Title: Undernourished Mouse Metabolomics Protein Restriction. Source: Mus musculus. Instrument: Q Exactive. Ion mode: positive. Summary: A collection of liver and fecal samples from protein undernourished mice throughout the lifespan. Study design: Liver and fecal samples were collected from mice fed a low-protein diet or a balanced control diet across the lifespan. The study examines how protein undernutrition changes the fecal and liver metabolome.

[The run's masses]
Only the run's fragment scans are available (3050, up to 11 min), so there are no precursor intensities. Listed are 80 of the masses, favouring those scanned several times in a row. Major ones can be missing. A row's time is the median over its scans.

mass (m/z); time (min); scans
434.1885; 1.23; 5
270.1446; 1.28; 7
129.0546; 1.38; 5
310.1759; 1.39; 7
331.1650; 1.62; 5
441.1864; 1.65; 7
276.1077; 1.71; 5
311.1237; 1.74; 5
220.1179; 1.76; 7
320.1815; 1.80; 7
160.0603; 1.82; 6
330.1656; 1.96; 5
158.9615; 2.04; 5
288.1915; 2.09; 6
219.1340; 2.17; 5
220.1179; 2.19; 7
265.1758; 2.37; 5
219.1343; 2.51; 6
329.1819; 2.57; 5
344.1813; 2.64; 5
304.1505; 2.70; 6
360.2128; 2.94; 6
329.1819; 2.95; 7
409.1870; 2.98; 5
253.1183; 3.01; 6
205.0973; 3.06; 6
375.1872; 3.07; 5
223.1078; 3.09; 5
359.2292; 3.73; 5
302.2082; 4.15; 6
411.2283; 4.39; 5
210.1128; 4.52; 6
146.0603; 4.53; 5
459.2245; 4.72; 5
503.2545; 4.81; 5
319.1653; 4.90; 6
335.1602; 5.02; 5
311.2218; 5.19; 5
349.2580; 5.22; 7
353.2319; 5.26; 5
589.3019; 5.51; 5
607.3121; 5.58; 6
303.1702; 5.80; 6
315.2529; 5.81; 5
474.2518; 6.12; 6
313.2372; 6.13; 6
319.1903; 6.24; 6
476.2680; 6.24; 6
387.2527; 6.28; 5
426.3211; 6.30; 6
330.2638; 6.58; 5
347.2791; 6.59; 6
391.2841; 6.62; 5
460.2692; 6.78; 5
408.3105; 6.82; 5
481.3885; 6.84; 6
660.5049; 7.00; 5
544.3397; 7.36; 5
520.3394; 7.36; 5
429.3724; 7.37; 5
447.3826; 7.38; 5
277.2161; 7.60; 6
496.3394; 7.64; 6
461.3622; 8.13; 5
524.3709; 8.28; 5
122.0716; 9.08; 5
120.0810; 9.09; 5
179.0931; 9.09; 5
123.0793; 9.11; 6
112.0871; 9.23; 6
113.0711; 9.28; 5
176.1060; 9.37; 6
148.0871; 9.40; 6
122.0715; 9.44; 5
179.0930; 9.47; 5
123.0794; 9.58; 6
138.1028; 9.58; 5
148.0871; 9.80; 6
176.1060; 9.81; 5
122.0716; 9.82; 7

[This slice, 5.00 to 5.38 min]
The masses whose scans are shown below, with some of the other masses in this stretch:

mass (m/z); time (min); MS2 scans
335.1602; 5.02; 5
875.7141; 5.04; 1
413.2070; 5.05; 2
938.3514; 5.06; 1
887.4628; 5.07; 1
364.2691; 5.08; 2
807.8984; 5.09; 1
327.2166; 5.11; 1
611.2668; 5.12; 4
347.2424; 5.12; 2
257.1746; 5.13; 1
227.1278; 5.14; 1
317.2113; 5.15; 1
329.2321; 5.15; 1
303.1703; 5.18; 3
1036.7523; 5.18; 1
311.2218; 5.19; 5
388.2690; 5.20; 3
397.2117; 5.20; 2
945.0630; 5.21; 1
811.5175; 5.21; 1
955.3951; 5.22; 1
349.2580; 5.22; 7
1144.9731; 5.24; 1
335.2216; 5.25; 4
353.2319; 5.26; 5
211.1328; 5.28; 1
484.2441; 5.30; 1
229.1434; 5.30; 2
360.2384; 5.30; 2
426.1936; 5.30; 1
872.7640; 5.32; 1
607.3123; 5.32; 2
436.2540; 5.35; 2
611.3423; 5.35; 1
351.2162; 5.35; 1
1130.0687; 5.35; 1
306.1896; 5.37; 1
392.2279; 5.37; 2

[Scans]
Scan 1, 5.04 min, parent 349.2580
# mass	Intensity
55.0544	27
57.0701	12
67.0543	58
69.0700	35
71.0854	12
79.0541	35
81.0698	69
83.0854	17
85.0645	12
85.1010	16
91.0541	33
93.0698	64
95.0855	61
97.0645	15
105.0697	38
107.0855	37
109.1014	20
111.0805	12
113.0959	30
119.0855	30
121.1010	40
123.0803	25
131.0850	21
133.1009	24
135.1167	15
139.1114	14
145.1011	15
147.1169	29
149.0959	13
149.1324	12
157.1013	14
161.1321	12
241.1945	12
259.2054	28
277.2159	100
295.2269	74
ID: C18H37O6+; most likely C18H36O6 as [M+H]+. No structure assigned.
Chance of each structure for C18H36O6 [M+H]+:
  9,10,12,13-Tetrahydroxyoctadecanoic acid, CCCCCC(O)C(O)CC(O)C(O)CCCCCCCC(=O)O, p=0.19
  O=C(O)CCCCCCCC(O)CCC(O)C(O)CCCCCO (in silico), p=0.05
  other, p=0.76
Peak assignments:
  m/z 295.2269 C18H31O3+ loss of 3 H2O
  m/z 277.2159 C18H29O2+
  m/z 259.2054 C18H27O+
  m/z 161.1321 C12H17+
  m/z 157.1013 C12H13+
  m/z 149.1324 C11H17+
  m/z 149.0959 C10H13O+
  m/z 147.1169 C11H15+
  m/z 145.1011 C11H13+
  m/z 139.1114 C9H15O+
  m/z 135.1167 C10H15+
  m/z 133.1009 C10H13+
  m/z 131.0850 C10H11+
  m/z 123.0803 C8H11O+
  m/z 121.1010 C9H13+
  m/z 119.0855 C9H11+
  m/z 113.0959 C7H13O+
  m/z 111.0805 C7H11O+
  m/z 109.1014 C8H13+
  m/z 107.0855 C8H11+
  m/z 105.0697 C8H9+
  m/z 97.0645 C6H9O+
  m/z 95.0855 C7H11+
  m/z 93.0698 C7H9+
  m/z 91.0541 C7H7+
  m/z 85.1010 C6H13+
  m/z 85.0645 C5H9O+
  m/z 83.0854 C6H11+
  m/z 81.0698 C6H9+
  m/z 79.0541 C6H7+
  m/z 71.0854 C5H11+
  m/z 69.0700 C5H9+
  m/z 67.0543 C5H7+
  m/z 57.0701 C4H9+
  m/z 55.0544 C4H7+

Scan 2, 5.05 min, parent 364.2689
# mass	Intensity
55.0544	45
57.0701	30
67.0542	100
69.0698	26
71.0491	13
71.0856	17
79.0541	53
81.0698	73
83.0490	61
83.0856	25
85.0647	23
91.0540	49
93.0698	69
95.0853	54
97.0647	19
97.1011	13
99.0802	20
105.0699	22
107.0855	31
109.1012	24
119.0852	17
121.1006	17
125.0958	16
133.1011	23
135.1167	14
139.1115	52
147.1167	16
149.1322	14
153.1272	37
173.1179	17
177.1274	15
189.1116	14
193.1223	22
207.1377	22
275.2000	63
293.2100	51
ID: C18H38NO6+; most likely C18H34O6 as [M+NH4]+. No structure assigned.
Peak assignments:
  m/z 293.2100 C18H29O3+
  m/z 275.2000 C18H27O2+
  m/z 193.1223 C12H17O2+
  m/z 189.1116 C9H17O4+
  m/z 177.1274 C12H17O+
  m/z 173.1179 C9H17O3+
  m/z 153.1272 C10H17O+
  m/z 149.1322 C11H17+
  m/z 147.1167 C11H15+
  m/z 139.1115 C9H15O+
  m/z 135.1167 C10H15+
  m/z 133.1011 C10H13+
  m/z 125.0958 C8H13O+
  m/z 121.1006 C9H13+
  m/z 119.0852 C9H11+
  m/z 109.1012 C8H13+
  m/z 107.0855 C8H11+
  m/z 105.0699 C8H9+
  m/z 99.0802 C6H11O+
  m/z 97.1011 C7H13+
  m/z 97.0647 C6H9O+
  m/z 95.0853 C7H11+
  m/z 93.0698 C7H9+
  m/z 91.0540 C7H7+
  m/z 85.0647 C5H9O+
  m/z 83.0856 C6H11+
  m/z 83.0490 C5H7O+
  m/z 81.0698 C6H9+
  m/z 79.0541 C6H7+
  m/z 71.0856 C5H11+
  m/z 71.0491 C4H7O+
  m/z 69.0698 C5H9+
  m/z 67.0542 C5H7+
  m/z 57.0701 C4H9+
  m/z 55.0544 C4H7+

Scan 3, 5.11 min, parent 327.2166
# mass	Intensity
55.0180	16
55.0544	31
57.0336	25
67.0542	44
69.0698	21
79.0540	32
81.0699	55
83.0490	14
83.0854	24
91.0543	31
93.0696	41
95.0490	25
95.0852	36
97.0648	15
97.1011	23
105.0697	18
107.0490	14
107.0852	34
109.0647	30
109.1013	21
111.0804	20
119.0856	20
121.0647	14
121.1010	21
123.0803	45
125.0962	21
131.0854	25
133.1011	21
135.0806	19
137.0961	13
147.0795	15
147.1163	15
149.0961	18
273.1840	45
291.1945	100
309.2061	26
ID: Ion formula C18H31O5+; adduct and structure open.
Peak assignments:
  m/z 309.2061 C18H29O4+ loss of H2O
  m/z 291.1945 C18H27O3+ loss of 2 H2O
  m/z 273.1840 C18H25O2+ loss of 3 H2O
  m/z 149.0961 C10H13O+
  m/z 147.1163 C11H15+
  m/z 147.0795 C10H11O+
  m/z 137.0961 C9H13O+
  m/z 135.0806 C9H11O+
  m/z 133.1011 C10H13+
  m/z 131.0854 C10H11+
  m/z 125.0962 C8H13O+
  m/z 123.0803 C8H11O+
  m/z 121.1010 C9H13+
  m/z 121.0647 C8H9O+
  m/z 119.0856 C9H11+
  m/z 111.0804 C7H11O+
  m/z 109.1013 C8H13+
  m/z 109.0647 C7H9O+
  m/z 107.0852 C8H11+
  m/z 107.0490 C7H7O+
  m/z 105.0697 C8H9+
  m/z 97.1011 C7H13+
  m/z 97.0648 C6H9O+
  m/z 95.0852 C7H11+
  m/z 95.0490 C6H7O+
  m/z 93.0696 C7H9+
  m/z 91.0543 C7H7+
  m/z 83.0854 C6H11+
  m/z 83.0490 C5H7O+
  m/z 81.0699 C6H9+
  m/z 79.0540 C6H7+
  m/z 69.0698 C5H9+
  m/z 67.0542 C5H7+
  m/z 57.0336 C3H5O+
  m/z 55.0544 C4H7+
  m/z 55.0180 C3H3O+

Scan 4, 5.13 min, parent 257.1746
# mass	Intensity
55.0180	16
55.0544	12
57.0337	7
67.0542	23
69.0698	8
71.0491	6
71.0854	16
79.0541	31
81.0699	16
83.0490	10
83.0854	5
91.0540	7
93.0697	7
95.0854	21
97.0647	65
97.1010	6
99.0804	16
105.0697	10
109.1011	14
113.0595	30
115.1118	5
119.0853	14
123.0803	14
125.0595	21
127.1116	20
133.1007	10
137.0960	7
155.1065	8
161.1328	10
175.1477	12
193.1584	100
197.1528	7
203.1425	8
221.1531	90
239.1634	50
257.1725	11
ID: Ion formula C14H25O4+; adduct and structure open.
Peak assignments:
  m/z 257.1725 precursor
  m/z 239.1634 C14H23O3+ loss of H2O
  m/z 221.1531 C14H21O2+ loss of 2 H2O
  m/z 203.1425 C14H19O+ loss of 3 H2O
  m/z 197.1528 C12H21O2+ loss of C2H4O2
  m/z 193.1584 C13H21O+ loss of CH2O2 + H2O
  m/z 175.1477 C13H19+
  m/z 161.1328 C12H17+
  m/z 155.1065 C9H15O2+
  m/z 137.0960 C9H13O+
  m/z 133.1007 C10H13+
  m/z 127.1116 C8H15O+
  m/z 125.0595 C7H9O2+
  m/z 123.0803 C8H11O+
  m/z 119.0853 C9H11+
  m/z 115.1118 C7H15O+
  m/z 113.0595 C6H9O2+
  m/z 109.1011 C8H13+
  m/z 105.0697 C8H9+
  m/z 99.0804 C6H11O+
  m/z 97.1010 C7H13+
  m/z 97.0647 C6H9O+
  m/z 95.0854 C7H11+
  m/z 93.0697 C7H9+
  m/z 91.0540 C7H7+
  m/z 83.0854 C6H11+
  m/z 83.0490 C5H7O+
  m/z 81.0699 C6H9+
  m/z 79.0541 C6H7+
  m/z 71.0854 C5H11+
  m/z 71.0491 C4H7O+
  m/z 69.0698 C5H9+
  m/z 67.0542 C5H7+
  m/z 57.0337 C3H5O+
  m/z 55.0544 C4H7+
  m/z 55.0180 C3H3O+

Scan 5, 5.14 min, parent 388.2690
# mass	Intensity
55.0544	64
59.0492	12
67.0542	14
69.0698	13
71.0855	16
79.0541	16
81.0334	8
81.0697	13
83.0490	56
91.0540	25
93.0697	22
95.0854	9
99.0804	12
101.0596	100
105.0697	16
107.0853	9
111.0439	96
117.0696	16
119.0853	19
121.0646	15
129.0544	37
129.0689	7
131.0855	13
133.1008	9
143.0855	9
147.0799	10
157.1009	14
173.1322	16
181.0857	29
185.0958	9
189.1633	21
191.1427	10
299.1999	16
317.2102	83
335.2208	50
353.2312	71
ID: [M+NH4]+ of C20H34O6; best candidate, uncertain: 6-keto-PGF1a, CCCCCC(O)C=CC1C(O)CC(O)C1CC(=O)CCCCC(=O)O.
Chance of each structure for C20H34O6 [M+NH4]+:
  6-keto-PGF1a, CCCCCC(O)C=CC1C(O)CC(O)C1CC(=O)CCCCC(=O)O, p=0.61
  CCCCCC(O)C=CC1C(O)CC2OC(C(O)CCCC(=O)O)CC21, p=0.05
  CCCCCC=CCC(O)C=CC(O)C1CC(O)C(CCCC(=O)O)O1, p=0.04
  other, p=0.30
Peak assignments:
  m/z 353.2312 C20H33O5+ loss of H2O + NH3
  m/z 335.2208 C20H31O4+ loss of 2 H2O + NH3
  m/z 317.2102 C20H29O3+
  m/z 299.1999 C20H27O2+
  m/z 191.1427 C13H19O+
  m/z 189.1633 C14H21+
  m/z 185.0958 C13H13O+
  m/z 181.0857 C10H13O3+
  m/z 173.1322 C13H17+
  m/z 157.1009 C12H13+
  m/z 147.0799 C10H11O+
  m/z 143.0855 C11H11+
  m/z 133.1008 C10H13+
  m/z 131.0855 C10H11+
  m/z 129.0689 C10H9+
  m/z 129.0544 C6H9O3+
  m/z 121.0646 C8H9O+
  m/z 119.0853 C9H11+
  m/z 117.0696 C9H9+
  m/z 111.0439 C6H7O2+
  m/z 107.0853 C8H11+
  m/z 105.0697 C8H9+
  m/z 101.0596 C5H9O2+
  m/z 99.0804 C6H11O+
  m/z 95.0854 C7H11+
  m/z 93.0697 C7H9+
  m/z 91.0540 C7H7+
  m/z 83.0490 C5H7O+
  m/z 81.0697 C6H9+
  m/z 81.0334 C5H5O+
  m/z 79.0541 C6H7+
  m/z 71.0855 C5H11+
  m/z 69.0698 C5H9+
  m/z 67.0542 C5H7+
  m/z 59.0492 C3H7O+
  m/z 55.0544 C4H7+

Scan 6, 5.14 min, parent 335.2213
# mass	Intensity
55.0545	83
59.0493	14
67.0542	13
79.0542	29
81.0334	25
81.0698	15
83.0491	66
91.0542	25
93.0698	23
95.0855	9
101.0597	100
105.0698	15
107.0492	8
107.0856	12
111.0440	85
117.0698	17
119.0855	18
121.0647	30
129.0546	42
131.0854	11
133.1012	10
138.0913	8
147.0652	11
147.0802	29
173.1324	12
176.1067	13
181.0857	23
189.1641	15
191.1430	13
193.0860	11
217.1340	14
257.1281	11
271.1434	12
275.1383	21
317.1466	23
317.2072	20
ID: Elutes with scan 5, and together they fit one molecule, C20H34O6, as [M+NH4]+ there and [M+H-2H2O]+ here. That would make the ion C20H31O4+.
Peak assignments:
  m/z 193.0860 C11H13O3+
  m/z 191.1430 C13H19O+
  m/z 189.1641 C14H21+
  m/z 181.0857 C10H13O3+
  m/z 173.1324 C13H17+
  m/z 147.0802 C10H11O+
  m/z 147.0652 C6H11O4+
  m/z 133.1012 C10H13+
  m/z 131.0854 C10H11+
  m/z 129.0546 C6H9O3+
  m/z 121.0647 C8H9O+
  m/z 119.0855 C9H11+
  m/z 117.0698 C9H9+
  m/z 111.0440 C6H7O2+
  m/z 107.0856 C8H11+
  m/z 107.0492 C7H7O+
  m/z 105.0698 C8H9+
  m/z 101.0597 C5H9O2+
  m/z 95.0855 C7H11+
  m/z 93.0698 C7H9+
  m/z 91.0542 C7H7+
  m/z 83.0491 C5H7O+
  m/z 81.0698 C6H9+
  m/z 81.0334 C5H5O+
  m/z 79.0542 C6H7+
  m/z 67.0542 C5H7+
  m/z 59.0493 C3H7O+
  m/z 55.0545 C4H7+

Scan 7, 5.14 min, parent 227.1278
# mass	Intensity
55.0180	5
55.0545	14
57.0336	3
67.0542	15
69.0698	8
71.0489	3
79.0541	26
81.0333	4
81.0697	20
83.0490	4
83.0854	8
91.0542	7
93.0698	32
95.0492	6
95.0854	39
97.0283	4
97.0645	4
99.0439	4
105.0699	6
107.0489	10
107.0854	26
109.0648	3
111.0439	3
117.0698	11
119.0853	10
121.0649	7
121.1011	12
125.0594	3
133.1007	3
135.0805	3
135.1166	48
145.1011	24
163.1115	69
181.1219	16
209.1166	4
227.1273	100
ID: Ion formula C12H19O4+; adduct and structure open.
Peak assignments:
  m/z 227.1273 precursor
  m/z 209.1166 C12H17O3+ loss of H2O
  m/z 181.1219 C11H17O2+ loss of CH2O2
  m/z 163.1115 C11H15O+ loss of CH2O2 + H2O
  m/z 145.1011 C11H13+
  m/z 135.1166 C10H15+ loss of C2H4O4
  m/z 133.1007 C10H13+ loss of C2H6O4
  m/z 125.0594 C7H9O2+
  m/z 121.1011 C9H13+
  m/z 121.0649 C8H9O+
  m/z 119.0853 C9H11+
  m/z 117.0698 C9H9+
  m/z 111.0439 C6H7O2+
  m/z 107.0854 C8H11+
  m/z 107.0489 C7H7O+
  m/z 105.0699 C8H9+
  m/z 99.0439 C5H7O2+
  m/z 97.0645 C6H9O+
  m/z 97.0283 C5H5O2+
  m/z 95.0854 C7H11+
  m/z 95.0492 C6H7O+
  m/z 93.0698 C7H9+
  m/z 91.0542 C7H7+
  m/z 83.0854 C6H11+
  m/z 83.0490 C5H7O+
  m/z 81.0697 C6H9+
  m/z 81.0333 C5H5O+
  m/z 79.0541 C6H7+
  m/z 71.0489 C4H7O+
  m/z 69.0698 C5H9+
  m/z 67.0542 C5H7+
  m/z 57.0336 C3H5O+
  m/z 55.0545 C4H7+
  m/z 55.0180 C3H3O+

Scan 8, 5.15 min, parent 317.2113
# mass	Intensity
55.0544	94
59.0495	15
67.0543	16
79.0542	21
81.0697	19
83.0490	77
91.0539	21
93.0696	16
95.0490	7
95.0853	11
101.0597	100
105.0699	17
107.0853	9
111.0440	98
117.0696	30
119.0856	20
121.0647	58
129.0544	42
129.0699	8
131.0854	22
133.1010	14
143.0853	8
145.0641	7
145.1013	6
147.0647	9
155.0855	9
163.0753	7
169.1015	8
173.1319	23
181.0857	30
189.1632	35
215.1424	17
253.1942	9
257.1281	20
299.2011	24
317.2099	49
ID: Ion formula C20H29O3+; adduct and structure open.
Peak assignments:
  m/z 317.2099 precursor
  m/z 299.2011 C20H27O2+ loss of H2O
  m/z 253.1942 C19H25+ loss of CH2O2 + H2O
  m/z 215.1424 C15H19O+
  m/z 189.1632 C14H21+
  m/z 181.0857 C10H13O3+
  m/z 173.1319 C13H17+
  m/z 169.1015 C13H13+
  m/z 163.0753 C10H11O2+
  m/z 155.0855 C12H11+
  m/z 145.1013 C11H13+
  m/z 145.0641 C10H9O+
  m/z 143.0853 C11H11+
  m/z 133.1010 C10H13+
  m/z 131.0854 C10H11+
  m/z 129.0699 C10H9+
  m/z 129.0544 C6H9O3+
  m/z 121.0647 C8H9O+
  m/z 119.0856 C9H11+
  m/z 117.0696 C9H9+
  m/z 111.0440 C6H7O2+
  m/z 107.0853 C8H11+
  m/z 105.0699 C8H9+
  m/z 101.0597 C5H9O2+
  m/z 95.0853 C7H11+
  m/z 95.0490 C6H7O+
  m/z 93.0696 C7H9+
  m/z 91.0539 C7H7+
  m/z 83.0490 C5H7O+
  m/z 81.0697 C6H9+
  m/z 79.0542 C6H7+
  m/z 67.0543 C5H7+
  m/z 59.0495 C3H7O+
  m/z 55.0544 C4H7+

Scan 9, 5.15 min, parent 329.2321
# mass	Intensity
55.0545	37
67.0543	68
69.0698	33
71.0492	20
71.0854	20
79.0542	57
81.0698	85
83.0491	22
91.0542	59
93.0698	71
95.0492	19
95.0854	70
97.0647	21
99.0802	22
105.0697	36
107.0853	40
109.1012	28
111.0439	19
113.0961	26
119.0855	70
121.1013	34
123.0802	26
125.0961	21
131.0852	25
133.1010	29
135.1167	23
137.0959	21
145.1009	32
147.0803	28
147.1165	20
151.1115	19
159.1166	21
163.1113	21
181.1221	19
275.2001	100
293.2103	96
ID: Ion formula C18H33O5+; adduct and structure open. Class: Fatty Acyls.
Peak assignments:
  m/z 293.2103 C18H29O3+ loss of 2 H2O
  m/z 275.2001 C18H27O2+ loss of 3 H2O
  m/z 181.1221 C11H17O2+
  m/z 163.1113 C11H15O+
  m/z 159.1166 C12H15+
  m/z 151.1115 C10H15O+
  m/z 147.1165 C11H15+
  m/z 147.0803 C10H11O+
  m/z 145.1009 C11H13+
  m/z 137.0959 C9H13O+
  m/z 135.1167 C10H15+
  m/z 133.1010 C10H13+
  m/z 131.0852 C10H11+
  m/z 125.0961 C8H13O+
  m/z 123.0802 C8H11O+
  m/z 121.1013 C9H13+
  m/z 119.0855 C9H11+
  m/z 113.0961 C7H13O+
  m/z 111.0439 C6H7O2+
  m/z 109.1012 C8H13+
  m/z 107.0853 C8H11+
  m/z 105.0697 C8H9+
  m/z 99.0802 C6H11O+
  m/z 97.0647 C6H9O+
  m/z 95.0854 C7H11+
  m/z 95.0492 C6H7O+
  m/z 93.0698 C7H9+
  m/z 91.0542 C7H7+
  m/z 83.0491 C5H7O+
  m/z 81.0698 C6H9+
  m/z 79.0542 C6H7+
  m/z 71.0854 C5H11+
  m/z 71.0492 C4H7O+
  m/z 69.0698 C5H9+
  m/z 67.0543 C5H7+
  m/z 55.0545 C4H7+

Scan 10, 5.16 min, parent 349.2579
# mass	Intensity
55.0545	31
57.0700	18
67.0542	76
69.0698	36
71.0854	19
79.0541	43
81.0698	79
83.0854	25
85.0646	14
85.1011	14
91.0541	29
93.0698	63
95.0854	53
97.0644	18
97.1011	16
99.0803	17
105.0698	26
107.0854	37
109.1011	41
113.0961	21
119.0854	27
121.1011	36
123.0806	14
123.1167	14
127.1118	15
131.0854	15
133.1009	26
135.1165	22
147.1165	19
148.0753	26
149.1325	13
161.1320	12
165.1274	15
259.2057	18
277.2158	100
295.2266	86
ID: C18H37O6+; most likely C18H36O6 as [M+H]+. No structure assigned. Class: Fatty Acyls.
Chance of each structure for C18H36O6 [M+H]+:
  9,10,12,13-Tetrahydroxyoctadecanoic acid, CCCCCC(O)C(O)CC(O)C(O)CCCCCCCC(=O)O, p=0.19
  O=C(O)CCCCCCCC(O)CCC(O)C(O)CCCCCO (in silico), p=0.05
  other, p=0.76
Peak assignments:
  m/z 295.2266 C18H31O3+ loss of 3 H2O
  m/z 277.2158 C18H29O2+
  m/z 259.2057 C18H27O+
  m/z 165.1274 C11H17O+
  m/z 161.1320 C12H17+
  m/z 149.1325 C11H17+
  m/z 147.1165 C11H15+
  m/z 135.1165 C10H15+
  m/z 133.1009 C10H13+
  m/z 131.0854 C10H11+
  m/z 127.1118 C8H15O+
  m/z 123.1167 C9H15+
  m/z 123.0806 C8H11O+
  m/z 121.1011 C9H13+
  m/z 119.0854 C9H11+
  m/z 113.0961 C7H13O+
  m/z 109.1011 C8H13+
  m/z 107.0854 C8H11+
  m/z 105.0698 C8H9+
  m/z 99.0803 C6H11O+
  m/z 97.1011 C7H13+
  m/z 97.0644 C6H9O+
  m/z 95.0854 C7H11+
  m/z 93.0698 C7H9+
  m/z 91.0541 C7H7+
  m/z 85.1011 C6H13+
  m/z 85.0646 C5H9O+
  m/z 83.0854 C6H11+
  m/z 81.0698 C6H9+
  m/z 79.0541 C6H7+
  m/z 71.0854 C5H11+
  m/z 69.0698 C5H9+
  m/z 67.0542 C5H7+
  m/z 57.0700 C4H9+
  m/z 55.0545 C4H7+

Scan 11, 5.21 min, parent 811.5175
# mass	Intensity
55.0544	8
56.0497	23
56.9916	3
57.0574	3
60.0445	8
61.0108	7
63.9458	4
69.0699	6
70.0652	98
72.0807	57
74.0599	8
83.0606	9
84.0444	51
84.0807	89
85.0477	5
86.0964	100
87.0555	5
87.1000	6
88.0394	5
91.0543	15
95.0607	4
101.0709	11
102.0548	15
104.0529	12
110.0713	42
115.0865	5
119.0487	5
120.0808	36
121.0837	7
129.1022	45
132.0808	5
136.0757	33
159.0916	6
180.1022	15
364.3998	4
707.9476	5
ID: Small ions: 159.0916 C10H11N2+, 136.0757 C8H10NO+, 132.0808 C9H10N+, 129.1022 C6H13N2O+, 120.0808 C8H10N+, 110.0713 C5H8N3+, 102.0548 C4H8NO2+, 101.0709 C4H9N2O+, 91.0543 C7H7+, 87.0555 C3H7N2O+, 86.0964 C5H12N+, 84.0807 C5H10N+, 84.0444 C4H6NO+, 83.0606 C4H7N2+, 74.0599 C3H8NO+, 72.0807 C4H10N+, 70.0652 C4H8N+, 69.0699 C5H9+, 60.0445 C2H6NO+, 56.0497 C3H6N+, 55.0544 C4H7+. Often a marker: 136.0757 (tyrosine immonium), 120.0808 (phenylalanine immonium), 110.0713 (histidine immonium); isomers are possible.

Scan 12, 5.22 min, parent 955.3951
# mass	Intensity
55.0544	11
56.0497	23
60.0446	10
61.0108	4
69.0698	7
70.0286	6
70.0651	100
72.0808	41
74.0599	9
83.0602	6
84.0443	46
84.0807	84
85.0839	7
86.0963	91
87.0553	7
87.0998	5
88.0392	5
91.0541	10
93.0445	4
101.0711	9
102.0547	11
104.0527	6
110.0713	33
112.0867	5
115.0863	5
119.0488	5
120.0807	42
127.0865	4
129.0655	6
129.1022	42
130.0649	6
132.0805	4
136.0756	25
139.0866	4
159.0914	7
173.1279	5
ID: Small ions: 159.0914 C10H11N2+, 136.0756 C8H10NO+, 130.0649 C9H8N+, 129.1022 C6H13N2O+, 129.0655 C5H9N2O2+, 120.0807 C8H10N+, 110.0713 C5H8N3+, 102.0547 C4H8NO2+, 101.0711 C4H9N2O+, 91.0541 C7H7+, 87.0553 C3H7N2O+, 86.0963 C5H12N+, 84.0807 C5H10N+, 84.0443 C4H6NO+, 83.0602 C4H7N2+, 74.0599 C3H8NO+, 72.0808 C4H10N+, 70.0651 C4H8N+, 70.0286 C3H4NO+, 69.0698 C5H9+, 60.0446 C2H6NO+, 56.0497 C3H6N+, 55.0544 C4H7+. Often a marker: 136.0756 (tyrosine immonium), 120.0807 (phenylalanine immonium), 110.0713 (histidine immonium); isomers are possible.

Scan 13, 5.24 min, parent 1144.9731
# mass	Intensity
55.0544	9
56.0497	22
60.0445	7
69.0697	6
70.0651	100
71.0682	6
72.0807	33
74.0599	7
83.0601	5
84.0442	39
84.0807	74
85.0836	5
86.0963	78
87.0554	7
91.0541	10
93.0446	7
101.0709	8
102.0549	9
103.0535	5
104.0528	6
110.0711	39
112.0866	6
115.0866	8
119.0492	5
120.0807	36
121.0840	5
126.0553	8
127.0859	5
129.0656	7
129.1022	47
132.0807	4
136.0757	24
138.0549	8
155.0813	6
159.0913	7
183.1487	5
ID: Small ions: 159.0913 C10H11N2+, 155.0813 C7H11N2O2+, 138.0549 C7H8NO2+, 136.0757 C8H10NO+, 129.1022 C6H13N2O+, 129.0656 C5H9N2O2+, 126.0553 C6H8NO2+, 120.0807 C8H10N+, 115.0866 C5H11N2O+, 112.0866 C5H10N3+, 110.0711 C5H8N3+, 102.0549 C4H8NO2+, 101.0709 C4H9N2O+, 93.0446 C5H5N2+, 91.0541 C7H7+, 87.0554 C3H7N2O+, 86.0963 C5H12N+, 84.0807 C5H10N+, 84.0442 C4H6NO+, 74.0599 C3H8NO+, 72.0807 C4H10N+, 70.0651 C4H8N+, 69.0697 C5H9+, 60.0445 C2H6NO+, 56.0497 C3H6N+, 55.0544 C4H7+. Often a marker: 136.0757 (tyrosine immonium), 120.0807 (phenylalanine immonium), 110.0711 (histidine immonium); isomers are possible.

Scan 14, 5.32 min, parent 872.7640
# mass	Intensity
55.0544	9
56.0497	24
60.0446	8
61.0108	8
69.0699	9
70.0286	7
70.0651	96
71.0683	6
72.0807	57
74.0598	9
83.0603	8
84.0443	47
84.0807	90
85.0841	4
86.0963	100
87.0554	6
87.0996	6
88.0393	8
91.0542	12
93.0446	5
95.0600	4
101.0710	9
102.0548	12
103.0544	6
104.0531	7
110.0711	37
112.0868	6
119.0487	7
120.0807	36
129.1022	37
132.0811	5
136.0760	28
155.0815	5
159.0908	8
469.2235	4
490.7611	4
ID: Small ions: 159.0908 C10H11N2+, 136.0760 C8H10NO+, 129.1022 C6H13N2O+, 120.0807 C8H10N+, 112.0868 C5H10N3+, 110.0711 C5H8N3+, 103.0544 C8H7+, 102.0548 C4H8NO2+, 101.0710 C4H9N2O+, 93.0446 C5H5N2+, 91.0542 C7H7+, 88.0393 C3H6NO2+, 87.0554 C3H7N2O+, 86.0963 C5H12N+, 84.0807 C5H10N+, 84.0443 C4H6NO+, 83.0603 C4H7N2+, 74.0598 C3H8NO+, 72.0807 C4H10N+, 70.0651 C4H8N+, 70.0286 C3H4NO+, 69.0699 C5H9+, 60.0446 C2H6NO+, 56.0497 C3H6N+, 55.0544 C4H7+. Often a marker: 136.0760 (tyrosine immonium), 120.0807 (phenylalanine immonium), 110.0711 (histidine immonium); isomers are possible.

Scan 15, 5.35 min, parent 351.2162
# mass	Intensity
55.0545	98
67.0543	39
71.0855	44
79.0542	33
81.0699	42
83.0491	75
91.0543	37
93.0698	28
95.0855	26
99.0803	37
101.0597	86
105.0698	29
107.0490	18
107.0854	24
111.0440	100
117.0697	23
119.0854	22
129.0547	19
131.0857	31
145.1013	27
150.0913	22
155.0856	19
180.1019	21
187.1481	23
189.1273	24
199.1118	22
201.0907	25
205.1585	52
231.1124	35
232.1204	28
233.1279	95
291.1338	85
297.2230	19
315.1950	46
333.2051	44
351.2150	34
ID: Ion formula C20H31O5+; adduct and structure open.
Peak assignments:
  m/z 351.2150 precursor
  m/z 333.2051 C20H29O4+ loss of H2O
  m/z 315.1950 C20H27O3+ loss of 2 H2O
  m/z 205.1585 C14H21O+
  m/z 189.1273 C13H17O+
  m/z 187.1481 C14H19+
  m/z 155.0856 C12H11+
  m/z 145.1013 C11H13+
  m/z 131.0857 C10H11+
  m/z 129.0547 C6H9O3+
  m/z 119.0854 C9H11+
  m/z 117.0697 C9H9+
  m/z 111.0440 C6H7O2+
  m/z 107.0854 C8H11+
  m/z 107.0490 C7H7O+
  m/z 105.0698 C8H9+
  m/z 101.0597 C5H9O2+
  m/z 99.0803 C6H11O+
  m/z 95.0855 C7H11+
  m/z 93.0698 C7H9+
  m/z 91.0543 C7H7+
  m/z 83.0491 C5H7O+
  m/z 81.0699 C6H9+
  m/z 79.0542 C6H7+
  m/z 71.0855 C5H11+
  m/z 67.0543 C5H7+
  m/z 55.0545 C4H7+

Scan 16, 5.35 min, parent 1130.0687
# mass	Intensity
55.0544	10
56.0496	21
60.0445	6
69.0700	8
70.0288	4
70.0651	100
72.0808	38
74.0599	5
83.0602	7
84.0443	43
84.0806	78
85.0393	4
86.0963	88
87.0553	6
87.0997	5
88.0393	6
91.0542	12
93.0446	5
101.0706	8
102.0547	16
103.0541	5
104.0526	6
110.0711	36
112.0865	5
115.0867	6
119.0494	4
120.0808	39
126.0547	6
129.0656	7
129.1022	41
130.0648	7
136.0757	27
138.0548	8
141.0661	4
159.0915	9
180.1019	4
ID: Small ions: 159.0915 C10H11N2+, 138.0548 C7H8NO2+, 136.0757 C8H10NO+, 130.0648 C9H8N+, 129.1022 C6H13N2O+, 129.0656 C5H9N2O2+, 126.0547 C6H8NO2+, 120.0808 C8H10N+, 115.0867 C5H11N2O+, 112.0865 C5H10N3+, 110.0711 C5H8N3+, 103.0541 C8H7+, 102.0547 C4H8NO2+, 101.0706 C4H9N2O+, 91.0542 C7H7+, 88.0393 C3H6NO2+, 87.0553 C3H7N2O+, 86.0963 C5H12N+, 84.0806 C5H10N+, 84.0443 C4H6NO+, 83.0602 C4H7N2+, 74.0599 C3H8NO+, 72.0808 C4H10N+, 70.0651 C4H8N+, 69.0700 C5H9+, 60.0445 C2H6NO+, 56.0496 C3H6N+, 55.0544 C4H7+. Often a marker: 136.0757 (tyrosine immonium), 120.0808 (phenylalanine immonium), 110.0711 (histidine immonium); isomers are possible.

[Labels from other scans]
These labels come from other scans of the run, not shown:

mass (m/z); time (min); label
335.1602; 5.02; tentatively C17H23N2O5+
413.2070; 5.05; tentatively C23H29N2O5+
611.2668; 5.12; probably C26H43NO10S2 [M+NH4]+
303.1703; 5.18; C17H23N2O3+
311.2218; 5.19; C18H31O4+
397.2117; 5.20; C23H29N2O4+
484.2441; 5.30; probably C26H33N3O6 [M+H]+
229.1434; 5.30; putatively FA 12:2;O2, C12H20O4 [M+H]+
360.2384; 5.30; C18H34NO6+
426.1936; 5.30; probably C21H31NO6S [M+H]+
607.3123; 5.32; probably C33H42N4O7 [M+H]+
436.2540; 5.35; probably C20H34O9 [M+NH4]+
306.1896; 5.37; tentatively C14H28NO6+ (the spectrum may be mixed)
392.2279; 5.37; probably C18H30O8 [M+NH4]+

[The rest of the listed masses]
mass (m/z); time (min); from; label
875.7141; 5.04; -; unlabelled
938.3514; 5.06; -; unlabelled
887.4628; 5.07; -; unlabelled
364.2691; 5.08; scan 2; probably C18H34O6 [M+NH4]+
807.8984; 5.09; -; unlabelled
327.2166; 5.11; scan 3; C18H31O5+
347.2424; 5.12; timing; probably [M+H]+ of the molecule that gives 364.2691 (C18H34O6)
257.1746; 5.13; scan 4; C14H25O4+
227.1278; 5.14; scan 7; C12H19O4+
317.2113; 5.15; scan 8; C20H29O3+
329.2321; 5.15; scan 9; C18H33O5+
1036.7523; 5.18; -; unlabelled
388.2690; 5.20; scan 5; tentatively 6-keto-PGF1a, C20H34O6 [M+NH4]+
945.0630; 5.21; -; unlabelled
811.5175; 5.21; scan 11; unlabelled
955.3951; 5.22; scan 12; unlabelled
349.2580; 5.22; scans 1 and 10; probably C18H36O6 [M+H]+
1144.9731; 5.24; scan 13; unlabelled
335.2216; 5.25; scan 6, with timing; probably [M+H-2H2O]+ of the molecule that gives 388.2690 (tentatively 6-keto-PGF1a)
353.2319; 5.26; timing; probably [M+H-H2O]+ of the molecule that gives 388.2690 (tentatively 6-keto-PGF1a)
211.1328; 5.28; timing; probably [M+H-H2O]+ of the molecule that gives 229.1434 (putatively FA 12:2;O2)
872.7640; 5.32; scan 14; unlabelled
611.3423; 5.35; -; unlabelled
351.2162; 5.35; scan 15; C20H31O5+
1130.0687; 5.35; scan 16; unlabelled

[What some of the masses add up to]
- At 5.08 min, 2 masses probably come from one molecule, C18H34O6: 364.2691 [M+NH4]+ and 347.2424 [M+H]+.
- At 5.20 min, 3 masses probably come from one molecule, tentatively 6-keto-PGF1a (C20H34O6): 388.2690 [M+NH4]+, 353.2319 [M+H-H2O]+ and 335.2216 [M+H-2H2O]+.
- At 5.30 min, 2 masses probably come from one molecule, putatively FA 12:2;O2 (C12H20O4): 229.1434 [M+H]+ and 211.1328 [M+H-H2O]+.